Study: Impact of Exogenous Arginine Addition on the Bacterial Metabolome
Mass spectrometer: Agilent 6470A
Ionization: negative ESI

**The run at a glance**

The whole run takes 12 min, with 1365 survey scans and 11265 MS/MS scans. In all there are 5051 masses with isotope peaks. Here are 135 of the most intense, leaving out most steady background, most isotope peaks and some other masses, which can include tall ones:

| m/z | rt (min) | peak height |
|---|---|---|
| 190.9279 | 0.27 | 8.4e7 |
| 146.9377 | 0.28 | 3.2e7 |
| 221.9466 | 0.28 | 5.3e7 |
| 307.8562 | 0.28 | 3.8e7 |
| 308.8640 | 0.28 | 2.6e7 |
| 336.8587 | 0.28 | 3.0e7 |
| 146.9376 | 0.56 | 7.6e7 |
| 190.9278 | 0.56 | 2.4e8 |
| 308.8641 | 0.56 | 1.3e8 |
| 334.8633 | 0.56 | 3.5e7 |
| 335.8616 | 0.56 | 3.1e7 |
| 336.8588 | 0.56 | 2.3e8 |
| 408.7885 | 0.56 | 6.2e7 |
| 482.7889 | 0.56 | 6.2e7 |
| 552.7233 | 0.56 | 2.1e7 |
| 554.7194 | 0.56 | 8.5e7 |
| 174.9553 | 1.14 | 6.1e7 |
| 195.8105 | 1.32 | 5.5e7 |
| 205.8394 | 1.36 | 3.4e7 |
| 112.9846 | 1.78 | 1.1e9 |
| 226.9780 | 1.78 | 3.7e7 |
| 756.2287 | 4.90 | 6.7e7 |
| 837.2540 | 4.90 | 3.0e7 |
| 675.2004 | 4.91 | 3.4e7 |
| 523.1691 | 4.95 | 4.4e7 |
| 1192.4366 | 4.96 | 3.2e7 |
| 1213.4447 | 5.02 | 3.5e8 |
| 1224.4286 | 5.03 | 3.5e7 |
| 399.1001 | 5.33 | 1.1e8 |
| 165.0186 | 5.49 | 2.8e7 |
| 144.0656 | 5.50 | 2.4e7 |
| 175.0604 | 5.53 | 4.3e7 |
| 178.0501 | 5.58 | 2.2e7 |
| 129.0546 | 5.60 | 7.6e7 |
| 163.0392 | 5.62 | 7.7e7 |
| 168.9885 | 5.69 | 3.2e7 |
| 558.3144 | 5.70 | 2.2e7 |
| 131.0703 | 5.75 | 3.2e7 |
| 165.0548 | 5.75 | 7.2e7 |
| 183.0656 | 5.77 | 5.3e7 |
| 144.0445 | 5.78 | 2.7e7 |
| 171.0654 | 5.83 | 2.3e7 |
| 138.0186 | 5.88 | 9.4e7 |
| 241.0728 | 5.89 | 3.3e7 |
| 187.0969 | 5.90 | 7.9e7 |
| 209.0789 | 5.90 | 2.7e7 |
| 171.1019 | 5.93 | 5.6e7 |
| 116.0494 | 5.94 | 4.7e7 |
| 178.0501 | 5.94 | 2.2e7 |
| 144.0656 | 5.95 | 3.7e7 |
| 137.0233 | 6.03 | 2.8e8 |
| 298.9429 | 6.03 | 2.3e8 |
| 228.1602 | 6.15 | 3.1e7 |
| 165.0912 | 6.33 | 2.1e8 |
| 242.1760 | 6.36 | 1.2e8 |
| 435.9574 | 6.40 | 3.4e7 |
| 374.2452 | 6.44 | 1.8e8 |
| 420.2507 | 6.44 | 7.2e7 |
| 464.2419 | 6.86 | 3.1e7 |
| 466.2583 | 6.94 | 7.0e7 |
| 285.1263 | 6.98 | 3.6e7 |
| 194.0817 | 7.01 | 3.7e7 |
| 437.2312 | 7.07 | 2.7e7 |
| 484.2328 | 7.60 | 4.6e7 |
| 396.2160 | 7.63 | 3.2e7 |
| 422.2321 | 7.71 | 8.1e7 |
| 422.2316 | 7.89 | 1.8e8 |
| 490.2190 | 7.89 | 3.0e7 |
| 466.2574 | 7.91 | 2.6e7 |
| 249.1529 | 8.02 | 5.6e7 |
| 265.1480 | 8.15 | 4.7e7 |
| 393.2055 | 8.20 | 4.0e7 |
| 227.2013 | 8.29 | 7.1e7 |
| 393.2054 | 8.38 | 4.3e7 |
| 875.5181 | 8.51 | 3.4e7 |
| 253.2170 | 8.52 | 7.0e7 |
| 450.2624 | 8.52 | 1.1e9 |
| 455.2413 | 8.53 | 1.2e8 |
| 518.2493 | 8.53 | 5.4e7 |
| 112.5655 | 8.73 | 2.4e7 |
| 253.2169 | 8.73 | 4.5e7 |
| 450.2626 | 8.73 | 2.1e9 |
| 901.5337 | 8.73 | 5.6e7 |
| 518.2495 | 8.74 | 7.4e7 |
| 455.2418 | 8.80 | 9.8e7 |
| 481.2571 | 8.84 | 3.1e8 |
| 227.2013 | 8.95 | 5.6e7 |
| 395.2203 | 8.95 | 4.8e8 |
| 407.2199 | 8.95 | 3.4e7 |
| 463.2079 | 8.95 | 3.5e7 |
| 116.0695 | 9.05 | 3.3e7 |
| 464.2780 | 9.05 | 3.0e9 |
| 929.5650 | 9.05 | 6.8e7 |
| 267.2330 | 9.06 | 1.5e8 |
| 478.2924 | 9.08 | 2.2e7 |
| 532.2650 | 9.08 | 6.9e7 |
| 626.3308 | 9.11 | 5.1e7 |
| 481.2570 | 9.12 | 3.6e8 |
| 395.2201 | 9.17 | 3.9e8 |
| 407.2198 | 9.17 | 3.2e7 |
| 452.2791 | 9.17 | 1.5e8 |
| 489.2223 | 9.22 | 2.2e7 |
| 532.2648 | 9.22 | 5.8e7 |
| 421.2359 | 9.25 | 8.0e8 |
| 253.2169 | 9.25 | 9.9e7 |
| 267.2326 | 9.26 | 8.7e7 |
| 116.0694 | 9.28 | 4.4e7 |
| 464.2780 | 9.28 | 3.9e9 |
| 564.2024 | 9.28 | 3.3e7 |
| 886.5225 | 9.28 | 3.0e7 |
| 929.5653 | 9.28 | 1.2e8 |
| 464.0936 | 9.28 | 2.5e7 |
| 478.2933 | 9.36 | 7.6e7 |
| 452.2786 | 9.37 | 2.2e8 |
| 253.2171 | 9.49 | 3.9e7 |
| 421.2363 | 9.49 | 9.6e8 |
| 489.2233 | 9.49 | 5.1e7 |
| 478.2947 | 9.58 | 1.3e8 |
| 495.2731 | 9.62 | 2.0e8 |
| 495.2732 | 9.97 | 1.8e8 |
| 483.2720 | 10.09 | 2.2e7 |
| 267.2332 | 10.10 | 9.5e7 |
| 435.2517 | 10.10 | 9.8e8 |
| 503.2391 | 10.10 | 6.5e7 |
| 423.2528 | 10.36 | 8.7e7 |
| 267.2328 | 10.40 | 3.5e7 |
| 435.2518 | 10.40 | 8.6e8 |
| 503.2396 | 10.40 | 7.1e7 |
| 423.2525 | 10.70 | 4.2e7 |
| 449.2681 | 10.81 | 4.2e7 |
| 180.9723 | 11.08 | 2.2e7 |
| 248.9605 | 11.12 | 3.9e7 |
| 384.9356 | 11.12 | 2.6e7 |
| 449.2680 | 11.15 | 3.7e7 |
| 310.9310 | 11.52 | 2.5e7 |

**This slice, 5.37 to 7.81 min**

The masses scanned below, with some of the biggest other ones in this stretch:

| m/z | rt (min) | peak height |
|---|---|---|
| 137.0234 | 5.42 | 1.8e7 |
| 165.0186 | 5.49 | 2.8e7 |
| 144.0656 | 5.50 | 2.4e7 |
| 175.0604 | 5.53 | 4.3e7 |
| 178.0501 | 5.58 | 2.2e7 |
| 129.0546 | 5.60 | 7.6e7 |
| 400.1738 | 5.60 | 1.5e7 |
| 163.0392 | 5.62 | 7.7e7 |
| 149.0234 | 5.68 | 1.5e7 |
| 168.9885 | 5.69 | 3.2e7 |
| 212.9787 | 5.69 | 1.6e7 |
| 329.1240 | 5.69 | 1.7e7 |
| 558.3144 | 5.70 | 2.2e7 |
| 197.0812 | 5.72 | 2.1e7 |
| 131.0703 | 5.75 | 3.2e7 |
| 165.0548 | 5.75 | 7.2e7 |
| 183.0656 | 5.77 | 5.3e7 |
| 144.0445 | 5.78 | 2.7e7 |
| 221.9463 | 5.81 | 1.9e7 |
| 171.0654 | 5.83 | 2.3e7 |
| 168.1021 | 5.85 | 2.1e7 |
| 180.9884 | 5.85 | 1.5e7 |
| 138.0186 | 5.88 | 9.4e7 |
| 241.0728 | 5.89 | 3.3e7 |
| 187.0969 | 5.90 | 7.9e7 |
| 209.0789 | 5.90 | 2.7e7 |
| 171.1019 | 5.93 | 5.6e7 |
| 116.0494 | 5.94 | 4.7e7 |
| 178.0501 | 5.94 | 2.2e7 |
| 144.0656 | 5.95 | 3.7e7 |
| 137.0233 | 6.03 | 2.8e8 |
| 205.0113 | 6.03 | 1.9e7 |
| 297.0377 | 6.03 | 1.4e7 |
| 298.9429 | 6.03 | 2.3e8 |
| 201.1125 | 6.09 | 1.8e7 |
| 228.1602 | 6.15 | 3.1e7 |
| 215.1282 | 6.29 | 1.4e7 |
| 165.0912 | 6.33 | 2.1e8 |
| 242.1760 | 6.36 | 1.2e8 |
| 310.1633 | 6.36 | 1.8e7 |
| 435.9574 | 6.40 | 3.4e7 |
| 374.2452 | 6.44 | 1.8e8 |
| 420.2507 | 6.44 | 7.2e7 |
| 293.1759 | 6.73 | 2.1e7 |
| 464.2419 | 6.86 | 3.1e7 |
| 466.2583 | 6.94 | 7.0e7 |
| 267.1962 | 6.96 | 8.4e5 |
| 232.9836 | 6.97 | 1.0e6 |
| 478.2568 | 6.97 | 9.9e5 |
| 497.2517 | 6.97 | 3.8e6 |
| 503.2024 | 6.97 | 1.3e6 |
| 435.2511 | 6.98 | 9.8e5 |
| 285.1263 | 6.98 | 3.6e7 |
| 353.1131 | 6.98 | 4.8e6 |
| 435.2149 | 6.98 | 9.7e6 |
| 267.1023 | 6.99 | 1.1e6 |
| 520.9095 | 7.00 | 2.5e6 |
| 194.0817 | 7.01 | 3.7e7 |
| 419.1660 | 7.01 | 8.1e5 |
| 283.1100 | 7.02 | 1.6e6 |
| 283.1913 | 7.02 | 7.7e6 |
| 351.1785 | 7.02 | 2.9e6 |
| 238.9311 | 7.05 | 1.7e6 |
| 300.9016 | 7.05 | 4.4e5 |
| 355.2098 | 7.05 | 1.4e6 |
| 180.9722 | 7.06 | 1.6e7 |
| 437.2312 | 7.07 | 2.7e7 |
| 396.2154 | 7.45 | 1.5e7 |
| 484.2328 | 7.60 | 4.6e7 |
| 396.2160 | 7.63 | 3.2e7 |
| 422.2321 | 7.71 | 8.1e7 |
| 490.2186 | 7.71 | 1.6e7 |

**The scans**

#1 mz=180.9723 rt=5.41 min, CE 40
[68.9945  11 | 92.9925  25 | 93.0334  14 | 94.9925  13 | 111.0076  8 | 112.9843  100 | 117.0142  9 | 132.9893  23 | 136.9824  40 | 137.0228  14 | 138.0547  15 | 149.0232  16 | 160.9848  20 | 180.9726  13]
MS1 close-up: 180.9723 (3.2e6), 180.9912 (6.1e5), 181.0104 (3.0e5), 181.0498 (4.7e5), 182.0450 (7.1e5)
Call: Reads as inorganic or metal-containing ion. A better scan would help confirm this. (p = 0.78)

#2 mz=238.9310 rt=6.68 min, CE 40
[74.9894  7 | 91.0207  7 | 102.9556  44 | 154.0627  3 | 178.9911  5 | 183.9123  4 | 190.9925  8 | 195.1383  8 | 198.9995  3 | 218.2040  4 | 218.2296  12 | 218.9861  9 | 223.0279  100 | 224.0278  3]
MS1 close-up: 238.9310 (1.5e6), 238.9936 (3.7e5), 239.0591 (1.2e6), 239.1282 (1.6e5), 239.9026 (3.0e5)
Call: Probably not a sample metabolite as such: salt cluster ion, C3H3O6ClNa3-. A better scan would help confirm this. (p = 0.92) The spectrum may be mixed.

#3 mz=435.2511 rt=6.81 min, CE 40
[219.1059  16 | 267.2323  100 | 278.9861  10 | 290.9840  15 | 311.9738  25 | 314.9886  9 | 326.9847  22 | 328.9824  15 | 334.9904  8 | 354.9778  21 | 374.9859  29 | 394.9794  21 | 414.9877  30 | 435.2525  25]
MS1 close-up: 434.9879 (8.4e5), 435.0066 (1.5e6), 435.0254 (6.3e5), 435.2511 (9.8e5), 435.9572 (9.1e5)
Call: C21H40O7P-; most likely C21H41O7P as [M-H]-. No structure assigned. Some main peaks are unassigned, so the spectrum may be mixed. The spectrum may be mixed.

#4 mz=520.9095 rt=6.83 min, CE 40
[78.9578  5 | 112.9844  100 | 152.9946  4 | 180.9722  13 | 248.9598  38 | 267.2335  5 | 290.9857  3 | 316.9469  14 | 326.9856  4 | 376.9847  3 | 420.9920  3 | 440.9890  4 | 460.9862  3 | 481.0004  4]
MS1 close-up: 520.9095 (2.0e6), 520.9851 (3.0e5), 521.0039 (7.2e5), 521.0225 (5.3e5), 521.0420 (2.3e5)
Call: Reads as inorganic or metal-containing ion. (p = 0.80)

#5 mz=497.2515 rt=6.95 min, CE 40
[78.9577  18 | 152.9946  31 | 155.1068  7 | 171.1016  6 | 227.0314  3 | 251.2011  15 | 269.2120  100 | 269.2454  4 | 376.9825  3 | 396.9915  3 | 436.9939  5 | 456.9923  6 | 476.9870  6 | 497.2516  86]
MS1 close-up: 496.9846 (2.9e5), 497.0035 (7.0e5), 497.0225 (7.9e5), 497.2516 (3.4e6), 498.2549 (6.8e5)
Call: Tentative composition C22H42O10P-.
Annotated peaks: m/z 497.2516 precursor; m/z 269.2120 C16H29O3-; m/z 251.2011 C16H27O2-; m/z 171.1016 C9H15O3-; m/z 155.1068 C9H15O2-; m/z 152.9946 C3H6O5P-; m/z 78.9577 O3P-

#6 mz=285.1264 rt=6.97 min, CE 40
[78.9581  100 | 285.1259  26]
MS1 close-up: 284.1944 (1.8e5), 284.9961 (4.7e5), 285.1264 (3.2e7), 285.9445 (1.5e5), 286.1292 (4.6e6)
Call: C14H22O4P-; most likely C14H23O4P as [M-H]-. No structure assigned. (p = 0.71). Likely class: Organic phosphoric acids and derivatives. A better scan would help confirm this.
Structure candidates for C14H23O4P [M-H]-, most likely first: (4-octylphenyl) dihydrogen phosphate, CCCCCCCCc1ccc(OP(=O)(O)O)cc1 7%; (2,4-ditert-butylphenyl) dihydrogen phosphate, CC(C)(C)c1ccc(OP(=O)(O)O)c(C(C)(C)C)c1 5%; other 88%
Annotated peaks: m/z 285.1259 precursor; m/z 78.9581 O3P-

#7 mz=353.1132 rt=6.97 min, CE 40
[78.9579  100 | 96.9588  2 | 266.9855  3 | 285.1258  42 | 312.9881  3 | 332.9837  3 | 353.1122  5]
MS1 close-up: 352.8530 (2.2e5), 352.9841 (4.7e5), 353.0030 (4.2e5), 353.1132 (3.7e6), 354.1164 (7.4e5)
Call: Comes out with scan 6, and together they fit one molecule, C14H23O4P, as [M-H]- there and [M-H+HCOONa]- here. The ion is then C15H23NaO6P-.
Annotated peaks: m/z 353.1122 precursor; m/z 285.1258 C14H22O4P-; m/z 78.9579 O3P-

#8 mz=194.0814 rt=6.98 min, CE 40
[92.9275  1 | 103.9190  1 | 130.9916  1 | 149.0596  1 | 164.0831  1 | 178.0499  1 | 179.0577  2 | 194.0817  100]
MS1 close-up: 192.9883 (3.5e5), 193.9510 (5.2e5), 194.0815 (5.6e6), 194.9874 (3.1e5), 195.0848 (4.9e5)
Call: C10H12NO3-; most likely C10H13NO3 as [M-H]-. No structure assigned.

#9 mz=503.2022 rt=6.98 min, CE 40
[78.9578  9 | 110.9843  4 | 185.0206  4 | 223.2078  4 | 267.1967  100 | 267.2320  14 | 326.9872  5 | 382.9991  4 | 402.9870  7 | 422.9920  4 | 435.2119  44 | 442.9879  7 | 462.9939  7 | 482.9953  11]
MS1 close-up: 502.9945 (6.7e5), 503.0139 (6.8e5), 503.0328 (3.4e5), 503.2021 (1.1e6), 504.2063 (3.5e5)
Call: Formula candidates: C23H36O10P- 0.40. The spectrum may be mixed.

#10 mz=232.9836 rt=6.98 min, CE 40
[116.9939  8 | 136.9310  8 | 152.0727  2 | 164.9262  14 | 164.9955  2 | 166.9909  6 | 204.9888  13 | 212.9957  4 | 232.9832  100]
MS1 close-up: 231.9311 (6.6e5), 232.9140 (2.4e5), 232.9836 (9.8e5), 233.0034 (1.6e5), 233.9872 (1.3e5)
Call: Tentative composition C7F7O-.

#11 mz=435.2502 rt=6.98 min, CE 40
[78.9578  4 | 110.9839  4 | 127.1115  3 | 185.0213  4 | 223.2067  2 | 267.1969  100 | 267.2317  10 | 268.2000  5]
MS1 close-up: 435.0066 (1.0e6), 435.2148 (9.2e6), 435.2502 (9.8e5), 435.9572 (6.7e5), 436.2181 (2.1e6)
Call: C21H40O7P-; most likely C21H41O7P as [M-H]-. No structure assigned. (p = 0.79) The spectrum may be mixed.
Structure candidates for C21H41O7P [M-H]-, most likely first: CCCCCCCC=CCCCCCCCC(=O)OCC(O)COP(=O)(O)OC (in silico) 12%; CCCCCCC1CC1CCCCCCCC(=O)OCC(O)COP(=O)(O)OC (in silico) 3%; other 85%
Annotated peaks: m/z 267.2317 C17H31O2-; m/z 267.1969 C16H27O3-; m/z 185.0213 C4H10O6P-; m/z 110.9839 CH4O4P-; m/z 78.9578 O3P-

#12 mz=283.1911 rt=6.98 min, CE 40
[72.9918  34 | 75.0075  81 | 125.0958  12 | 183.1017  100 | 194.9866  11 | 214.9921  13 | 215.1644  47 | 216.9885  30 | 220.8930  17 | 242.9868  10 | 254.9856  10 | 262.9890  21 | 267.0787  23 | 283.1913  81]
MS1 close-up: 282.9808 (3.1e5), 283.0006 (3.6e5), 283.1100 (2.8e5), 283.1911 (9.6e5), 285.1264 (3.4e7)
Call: C16H27O4-; most likely C16H28O4 as [M-H]-. No structure assigned. (p = 0.83) The spectrum may be mixed.
Annotated peaks: m/z 283.1913 precursor; m/z 215.1644 C12H23O3-; m/z 183.1017 C10H15O3-; m/z 125.0958 C8H13O-; m/z 75.0075 C2H3O3-; m/z 72.9918 C2HO3-

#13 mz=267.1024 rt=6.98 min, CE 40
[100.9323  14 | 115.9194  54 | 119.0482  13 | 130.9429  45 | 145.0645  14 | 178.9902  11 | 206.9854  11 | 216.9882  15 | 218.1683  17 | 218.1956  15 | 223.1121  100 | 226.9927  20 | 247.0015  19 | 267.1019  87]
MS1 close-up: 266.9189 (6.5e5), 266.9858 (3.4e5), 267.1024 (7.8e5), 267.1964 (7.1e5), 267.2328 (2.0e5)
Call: C17H15O3-; most likely C17H16O3 as [M-H]-. No structure assigned. The spectrum may be mixed.

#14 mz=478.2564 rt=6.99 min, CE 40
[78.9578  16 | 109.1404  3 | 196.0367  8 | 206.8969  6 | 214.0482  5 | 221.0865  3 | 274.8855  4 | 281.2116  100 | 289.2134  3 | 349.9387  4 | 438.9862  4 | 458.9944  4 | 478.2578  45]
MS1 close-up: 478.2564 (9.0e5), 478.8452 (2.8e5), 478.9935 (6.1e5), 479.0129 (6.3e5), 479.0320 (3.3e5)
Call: Probably PE 17:1, C22H42NO8P, as [M-H]-. (p = 0.87) The spectrum may be mixed.
Annotated peaks: m/z 478.2578 precursor; m/z 281.2116 C17H29O3-; m/z 196.0367 C5H11NO5P-; m/z 78.9578 O3P-

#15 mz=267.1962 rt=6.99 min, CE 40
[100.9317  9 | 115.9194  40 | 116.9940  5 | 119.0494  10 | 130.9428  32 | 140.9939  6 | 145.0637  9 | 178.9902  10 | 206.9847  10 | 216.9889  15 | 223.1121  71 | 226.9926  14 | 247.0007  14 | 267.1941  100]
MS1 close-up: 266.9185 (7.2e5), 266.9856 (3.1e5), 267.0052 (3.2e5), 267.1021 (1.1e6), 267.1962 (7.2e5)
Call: Tentative composition C16H27O3-. This ion alone may not settle the call. The spectrum may be mixed.

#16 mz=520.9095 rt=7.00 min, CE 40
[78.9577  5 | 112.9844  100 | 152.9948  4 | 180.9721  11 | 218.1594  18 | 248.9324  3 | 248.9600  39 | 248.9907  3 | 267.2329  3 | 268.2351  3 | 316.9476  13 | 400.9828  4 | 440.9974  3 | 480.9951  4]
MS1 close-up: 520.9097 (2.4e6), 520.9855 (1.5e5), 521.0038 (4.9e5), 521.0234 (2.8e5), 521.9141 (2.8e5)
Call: Reads as inorganic or metal-containing ion. (p = 0.80)

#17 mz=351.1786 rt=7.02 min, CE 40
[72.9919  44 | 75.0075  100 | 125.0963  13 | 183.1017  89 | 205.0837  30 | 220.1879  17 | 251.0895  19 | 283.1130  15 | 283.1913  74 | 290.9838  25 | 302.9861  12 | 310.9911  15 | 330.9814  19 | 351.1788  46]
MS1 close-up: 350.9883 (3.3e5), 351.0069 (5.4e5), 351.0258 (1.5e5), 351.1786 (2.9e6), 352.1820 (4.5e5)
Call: Appears at about the same time as scan 12, and together they fit one molecule, C16H28O4, as [M-H]- there and [M-H+HCOONa]- here. The ion is then C17H28NaO6-.
Annotated peaks: m/z 351.1788 precursor; m/z 283.1913 C16H27O4-; m/z 283.1130 C12H20NaO6-; m/z 251.0895 C11H16NaO5-; m/z 205.0837 C10H14NaO3-; m/z 183.1017 C10H15O3-; m/z 125.0963 C8H13O-; m/z 75.0075 C2H3O3-; m/z 72.9919 C2HO3-

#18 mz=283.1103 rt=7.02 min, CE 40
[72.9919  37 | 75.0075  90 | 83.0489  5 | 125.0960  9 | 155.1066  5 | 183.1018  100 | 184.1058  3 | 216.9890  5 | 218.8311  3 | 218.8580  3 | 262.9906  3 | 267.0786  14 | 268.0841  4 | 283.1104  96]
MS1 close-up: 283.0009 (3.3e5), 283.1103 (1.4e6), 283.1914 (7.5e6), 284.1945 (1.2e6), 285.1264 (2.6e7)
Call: Tentative composition C14H20O4P-. This ion alone may not settle the call. The spectrum may be mixed.

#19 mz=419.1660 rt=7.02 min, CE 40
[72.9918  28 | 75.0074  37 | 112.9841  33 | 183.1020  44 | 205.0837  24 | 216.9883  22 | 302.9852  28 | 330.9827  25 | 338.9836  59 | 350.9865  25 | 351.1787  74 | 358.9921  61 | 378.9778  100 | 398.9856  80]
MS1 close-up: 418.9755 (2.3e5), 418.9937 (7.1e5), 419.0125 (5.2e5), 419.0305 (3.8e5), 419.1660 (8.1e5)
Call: Unassigned. The spectrum may be mixed.

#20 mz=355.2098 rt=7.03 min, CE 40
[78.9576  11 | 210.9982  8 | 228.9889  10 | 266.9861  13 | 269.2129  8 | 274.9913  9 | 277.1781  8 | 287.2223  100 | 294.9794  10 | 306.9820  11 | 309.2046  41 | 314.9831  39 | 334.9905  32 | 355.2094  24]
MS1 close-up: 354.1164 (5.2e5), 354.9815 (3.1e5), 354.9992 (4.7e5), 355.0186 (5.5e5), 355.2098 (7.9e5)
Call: Tentative composition C17H32NaO6-. This ion alone may not settle the call. (p = 0.89) The spectrum may be mixed.
Annotated peaks: m/z 355.2094 precursor; m/z 309.2046 C16H30NaO4-; m/z 287.2223 C16H31O4-; m/z 269.2129 C16H29O3-

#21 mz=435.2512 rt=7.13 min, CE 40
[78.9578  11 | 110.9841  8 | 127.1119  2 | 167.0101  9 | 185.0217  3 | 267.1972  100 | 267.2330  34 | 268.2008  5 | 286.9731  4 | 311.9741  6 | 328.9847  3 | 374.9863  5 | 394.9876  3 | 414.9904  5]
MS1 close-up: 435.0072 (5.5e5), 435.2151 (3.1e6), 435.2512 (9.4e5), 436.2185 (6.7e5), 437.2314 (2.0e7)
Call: C21H40O7P-; most likely C21H41O7P as [M-H]-. No structure assigned. (p = 0.79) The spectrum may be mixed.
Structure candidates for C21H41O7P [M-H]-, most likely first: CCCCCCCC=CCCCCCCCC(=O)OCC(O)COP(=O)(O)OC (in silico) 12%; CCCCCCC1CC1CCCCCCCC(=O)OCC(O)COP(=O)(O)OC (in silico) 3%; other 85%
Annotated peaks: m/z 267.2330 C17H31O2-; m/z 267.1972 C16H27O3-; m/z 167.0101 C4H8O5P-; m/z 110.9841 CH4O4P-; m/z 78.9578 O3P-

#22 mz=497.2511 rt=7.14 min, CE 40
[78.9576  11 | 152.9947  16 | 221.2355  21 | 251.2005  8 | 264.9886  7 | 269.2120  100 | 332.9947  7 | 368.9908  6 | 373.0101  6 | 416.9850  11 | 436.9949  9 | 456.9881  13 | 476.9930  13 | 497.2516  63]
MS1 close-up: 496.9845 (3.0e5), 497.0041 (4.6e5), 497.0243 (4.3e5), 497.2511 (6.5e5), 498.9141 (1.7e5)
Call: Tentative composition C22H42O10P-. The spectrum may be mixed.
Annotated peaks: m/z 497.2516 precursor; m/z 269.2120 C16H29O3-; m/z 251.2005 C16H27O2-; m/z 152.9947 C3H6O5P-; m/z 78.9576 O3P-

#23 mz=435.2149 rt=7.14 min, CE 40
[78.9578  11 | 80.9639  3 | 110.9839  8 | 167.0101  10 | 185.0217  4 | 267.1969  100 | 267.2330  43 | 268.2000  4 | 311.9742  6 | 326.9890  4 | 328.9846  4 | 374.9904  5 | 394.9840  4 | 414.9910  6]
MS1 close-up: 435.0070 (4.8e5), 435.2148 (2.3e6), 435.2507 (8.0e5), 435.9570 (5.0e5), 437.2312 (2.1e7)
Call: Formula candidates: C20H36O8P- 0.81. Top candidate: [M-H]- of C20H37O8P. Assuming C20H36O8P-: assigned product ions: 267.2330 C17H31O2-, 267.1969 C16H27O3-, 185.0217 C4H10O6P-, 167.0101 C4H8O5P-, 110.9839 CH4O4P-, 78.9578 O3P-. The spectrum may be mixed.

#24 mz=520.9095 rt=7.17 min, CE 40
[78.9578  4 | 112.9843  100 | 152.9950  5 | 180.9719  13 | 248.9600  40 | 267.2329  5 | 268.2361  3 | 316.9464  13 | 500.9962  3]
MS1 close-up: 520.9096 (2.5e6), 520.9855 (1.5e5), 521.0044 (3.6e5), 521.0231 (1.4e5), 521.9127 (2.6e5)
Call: Reads as inorganic or metal-containing ion. (p = 0.80)

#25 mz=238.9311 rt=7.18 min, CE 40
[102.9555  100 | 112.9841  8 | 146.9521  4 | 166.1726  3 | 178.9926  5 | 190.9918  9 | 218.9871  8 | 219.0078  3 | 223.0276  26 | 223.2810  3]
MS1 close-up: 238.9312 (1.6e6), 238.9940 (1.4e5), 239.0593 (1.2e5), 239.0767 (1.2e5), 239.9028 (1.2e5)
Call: Probably not a sample metabolite as such: salt cluster ion, C3H3O6ClNa3-. (p = 0.93)

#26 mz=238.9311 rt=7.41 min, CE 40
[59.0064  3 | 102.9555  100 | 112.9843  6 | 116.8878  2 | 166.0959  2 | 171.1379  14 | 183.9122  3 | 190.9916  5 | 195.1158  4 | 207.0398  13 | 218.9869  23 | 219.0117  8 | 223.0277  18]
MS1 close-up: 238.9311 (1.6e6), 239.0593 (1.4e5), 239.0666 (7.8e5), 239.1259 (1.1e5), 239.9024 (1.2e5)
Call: Probably not a sample metabolite as such: salt cluster ion, C3H3O6ClNa3-. (p = 0.93)

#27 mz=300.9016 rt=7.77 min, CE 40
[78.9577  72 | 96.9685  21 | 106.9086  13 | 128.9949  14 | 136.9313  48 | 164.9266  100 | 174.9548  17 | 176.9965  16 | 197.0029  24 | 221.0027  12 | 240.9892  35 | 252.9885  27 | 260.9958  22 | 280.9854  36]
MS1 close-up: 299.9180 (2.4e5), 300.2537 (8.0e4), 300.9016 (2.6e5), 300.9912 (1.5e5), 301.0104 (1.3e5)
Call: Reads as inorganic or metal-containing ion. (p = 0.80) The spectrum may be mixed.

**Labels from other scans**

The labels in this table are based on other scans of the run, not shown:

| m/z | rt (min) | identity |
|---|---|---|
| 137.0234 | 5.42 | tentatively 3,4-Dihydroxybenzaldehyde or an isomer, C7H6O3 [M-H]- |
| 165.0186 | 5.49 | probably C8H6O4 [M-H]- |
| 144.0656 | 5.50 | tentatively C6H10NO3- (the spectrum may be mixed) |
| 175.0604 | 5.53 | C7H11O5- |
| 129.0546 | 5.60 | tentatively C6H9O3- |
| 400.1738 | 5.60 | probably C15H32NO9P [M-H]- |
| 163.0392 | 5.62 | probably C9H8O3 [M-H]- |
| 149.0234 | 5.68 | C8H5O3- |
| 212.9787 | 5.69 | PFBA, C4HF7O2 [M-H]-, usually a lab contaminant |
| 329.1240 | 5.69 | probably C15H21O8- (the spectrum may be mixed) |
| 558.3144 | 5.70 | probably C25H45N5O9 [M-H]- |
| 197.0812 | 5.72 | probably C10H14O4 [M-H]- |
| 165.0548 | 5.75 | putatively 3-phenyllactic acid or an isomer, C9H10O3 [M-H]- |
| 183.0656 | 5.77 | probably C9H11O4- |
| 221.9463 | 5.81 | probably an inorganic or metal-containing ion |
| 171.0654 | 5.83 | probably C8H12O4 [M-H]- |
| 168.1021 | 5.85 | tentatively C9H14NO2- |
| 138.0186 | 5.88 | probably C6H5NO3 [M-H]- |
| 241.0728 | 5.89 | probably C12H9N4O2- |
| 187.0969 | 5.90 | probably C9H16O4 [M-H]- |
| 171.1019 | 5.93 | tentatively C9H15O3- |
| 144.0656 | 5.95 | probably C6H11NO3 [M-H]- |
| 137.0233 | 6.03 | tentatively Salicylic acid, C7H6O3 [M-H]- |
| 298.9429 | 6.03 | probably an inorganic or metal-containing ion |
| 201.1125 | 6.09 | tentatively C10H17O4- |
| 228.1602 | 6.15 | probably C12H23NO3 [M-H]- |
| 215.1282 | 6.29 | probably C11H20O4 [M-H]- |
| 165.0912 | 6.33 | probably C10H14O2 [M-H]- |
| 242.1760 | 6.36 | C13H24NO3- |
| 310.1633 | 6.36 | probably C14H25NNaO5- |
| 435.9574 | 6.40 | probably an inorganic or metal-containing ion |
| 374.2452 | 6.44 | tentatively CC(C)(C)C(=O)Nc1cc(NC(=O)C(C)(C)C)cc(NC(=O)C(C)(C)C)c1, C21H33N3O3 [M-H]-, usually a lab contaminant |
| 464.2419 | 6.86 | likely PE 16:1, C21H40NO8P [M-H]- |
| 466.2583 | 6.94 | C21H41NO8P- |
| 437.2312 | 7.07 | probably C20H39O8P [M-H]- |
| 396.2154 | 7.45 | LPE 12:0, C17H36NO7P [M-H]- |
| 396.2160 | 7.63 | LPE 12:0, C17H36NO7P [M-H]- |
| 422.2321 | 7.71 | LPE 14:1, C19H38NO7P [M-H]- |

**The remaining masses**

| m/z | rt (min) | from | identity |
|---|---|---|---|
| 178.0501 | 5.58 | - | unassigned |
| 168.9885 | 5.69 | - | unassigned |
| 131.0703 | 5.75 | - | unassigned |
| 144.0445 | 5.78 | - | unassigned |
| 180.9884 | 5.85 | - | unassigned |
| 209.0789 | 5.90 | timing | probably [M+Na-2H]- of the molecule that gives 187.0969 (C9H16O4) |
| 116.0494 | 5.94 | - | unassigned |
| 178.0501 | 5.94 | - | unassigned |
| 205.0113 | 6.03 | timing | probably [M-H+HCOONa]- of the molecule that gives 137.0233 (tentatively Salicylic acid) |
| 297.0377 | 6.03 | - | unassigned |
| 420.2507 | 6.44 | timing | probably [M+HCOO]- of the molecule that gives 374.2452 (C21H33N3O3), usually a lab contaminant |
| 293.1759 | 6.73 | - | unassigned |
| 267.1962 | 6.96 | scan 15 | tentatively C16H27O3- (the spectrum may be mixed) |
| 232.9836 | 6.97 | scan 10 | tentatively C7F7O- |
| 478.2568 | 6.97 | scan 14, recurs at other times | likely PE 17:1, C22H42NO8P [M-H]- (the spectrum may be mixed) (perhaps background, or a peak's tail) |
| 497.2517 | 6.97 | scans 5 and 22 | tentatively C22H42O10P- |
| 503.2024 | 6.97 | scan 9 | unassigned |
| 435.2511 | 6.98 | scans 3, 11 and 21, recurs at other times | probably C21H41O7P [M-H]- (the spectrum may be mixed) (perhaps background, or a peak's tail) |
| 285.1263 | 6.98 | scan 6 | probably C14H23O4P [M-H]- |
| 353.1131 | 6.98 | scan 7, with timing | probably [M-H+HCOONa]- of the molecule that gives 285.1263 (C14H23O4P) |
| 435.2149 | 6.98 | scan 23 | unassigned |
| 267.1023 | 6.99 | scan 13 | probably C17H16O3 [M-H]- (the spectrum may be mixed) |
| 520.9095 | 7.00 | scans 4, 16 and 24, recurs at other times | probably an inorganic or metal-containing ion (perhaps background, or a peak's tail) |
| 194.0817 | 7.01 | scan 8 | probably C10H13NO3 [M-H]- |
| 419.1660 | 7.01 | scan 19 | unassigned |
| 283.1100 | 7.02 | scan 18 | tentatively C14H20O4P- (the spectrum may be mixed) |
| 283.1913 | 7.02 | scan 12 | probably C16H28O4 [M-H]- (the spectrum may be mixed) |
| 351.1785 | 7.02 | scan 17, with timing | probably [M-H+HCOONa]- of the molecule that gives 283.1913 (C16H28O4) |
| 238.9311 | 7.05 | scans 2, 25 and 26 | probably a salt cluster ion |
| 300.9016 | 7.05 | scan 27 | probably an inorganic or metal-containing ion |
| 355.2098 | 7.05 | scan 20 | tentatively C17H32NaO6- (the spectrum may be mixed) |
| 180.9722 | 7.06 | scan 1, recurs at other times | probably an inorganic or metal-containing ion (perhaps background, or a peak's tail) |
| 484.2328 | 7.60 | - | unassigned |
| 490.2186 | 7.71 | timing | probably [M-H+HCOONa]- of the molecule that gives 422.2321 (LPE 14:1) |

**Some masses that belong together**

- At 5.90 min, 2 masses probably come from one molecule, C9H16O4: 187.0969 [M-H]- and 209.0789 [M+Na-2H]-.
- At 6.03 min, 2 masses probably come from one molecule, tentatively Salicylic acid (C7H6O3): 137.0233 [M-H]- and 205.0113 [M-H+HCOONa]-.
- At 6.44 min, 2 masses probably come from one molecule, tentatively CC(C)(C)C(=O)Nc1cc(NC(=O)C(C)(C)C)cc(NC(=O)C(C)(C)C)c1 (C21H33N3O3), usually a lab contaminant: 374.2452 [M-H]- and 420.2507 [M+HCOO]-.
- At 6.98 min, 2 masses probably come from one molecule, C14H23O4P: 285.1263 [M-H]- and 353.1131 [M-H+HCOONa]-.
- At 7.02 min, 2 masses probably come from one molecule, C16H28O4: 283.1913 [M-H]- and 351.1785 [M-H+HCOONa]-.
- At 7.71 min, 2 masses probably come from one molecule, LPE 14:1 (C19H38NO7P): 422.2321 [M-H]- and 490.2186 [M-H+HCOONa]-.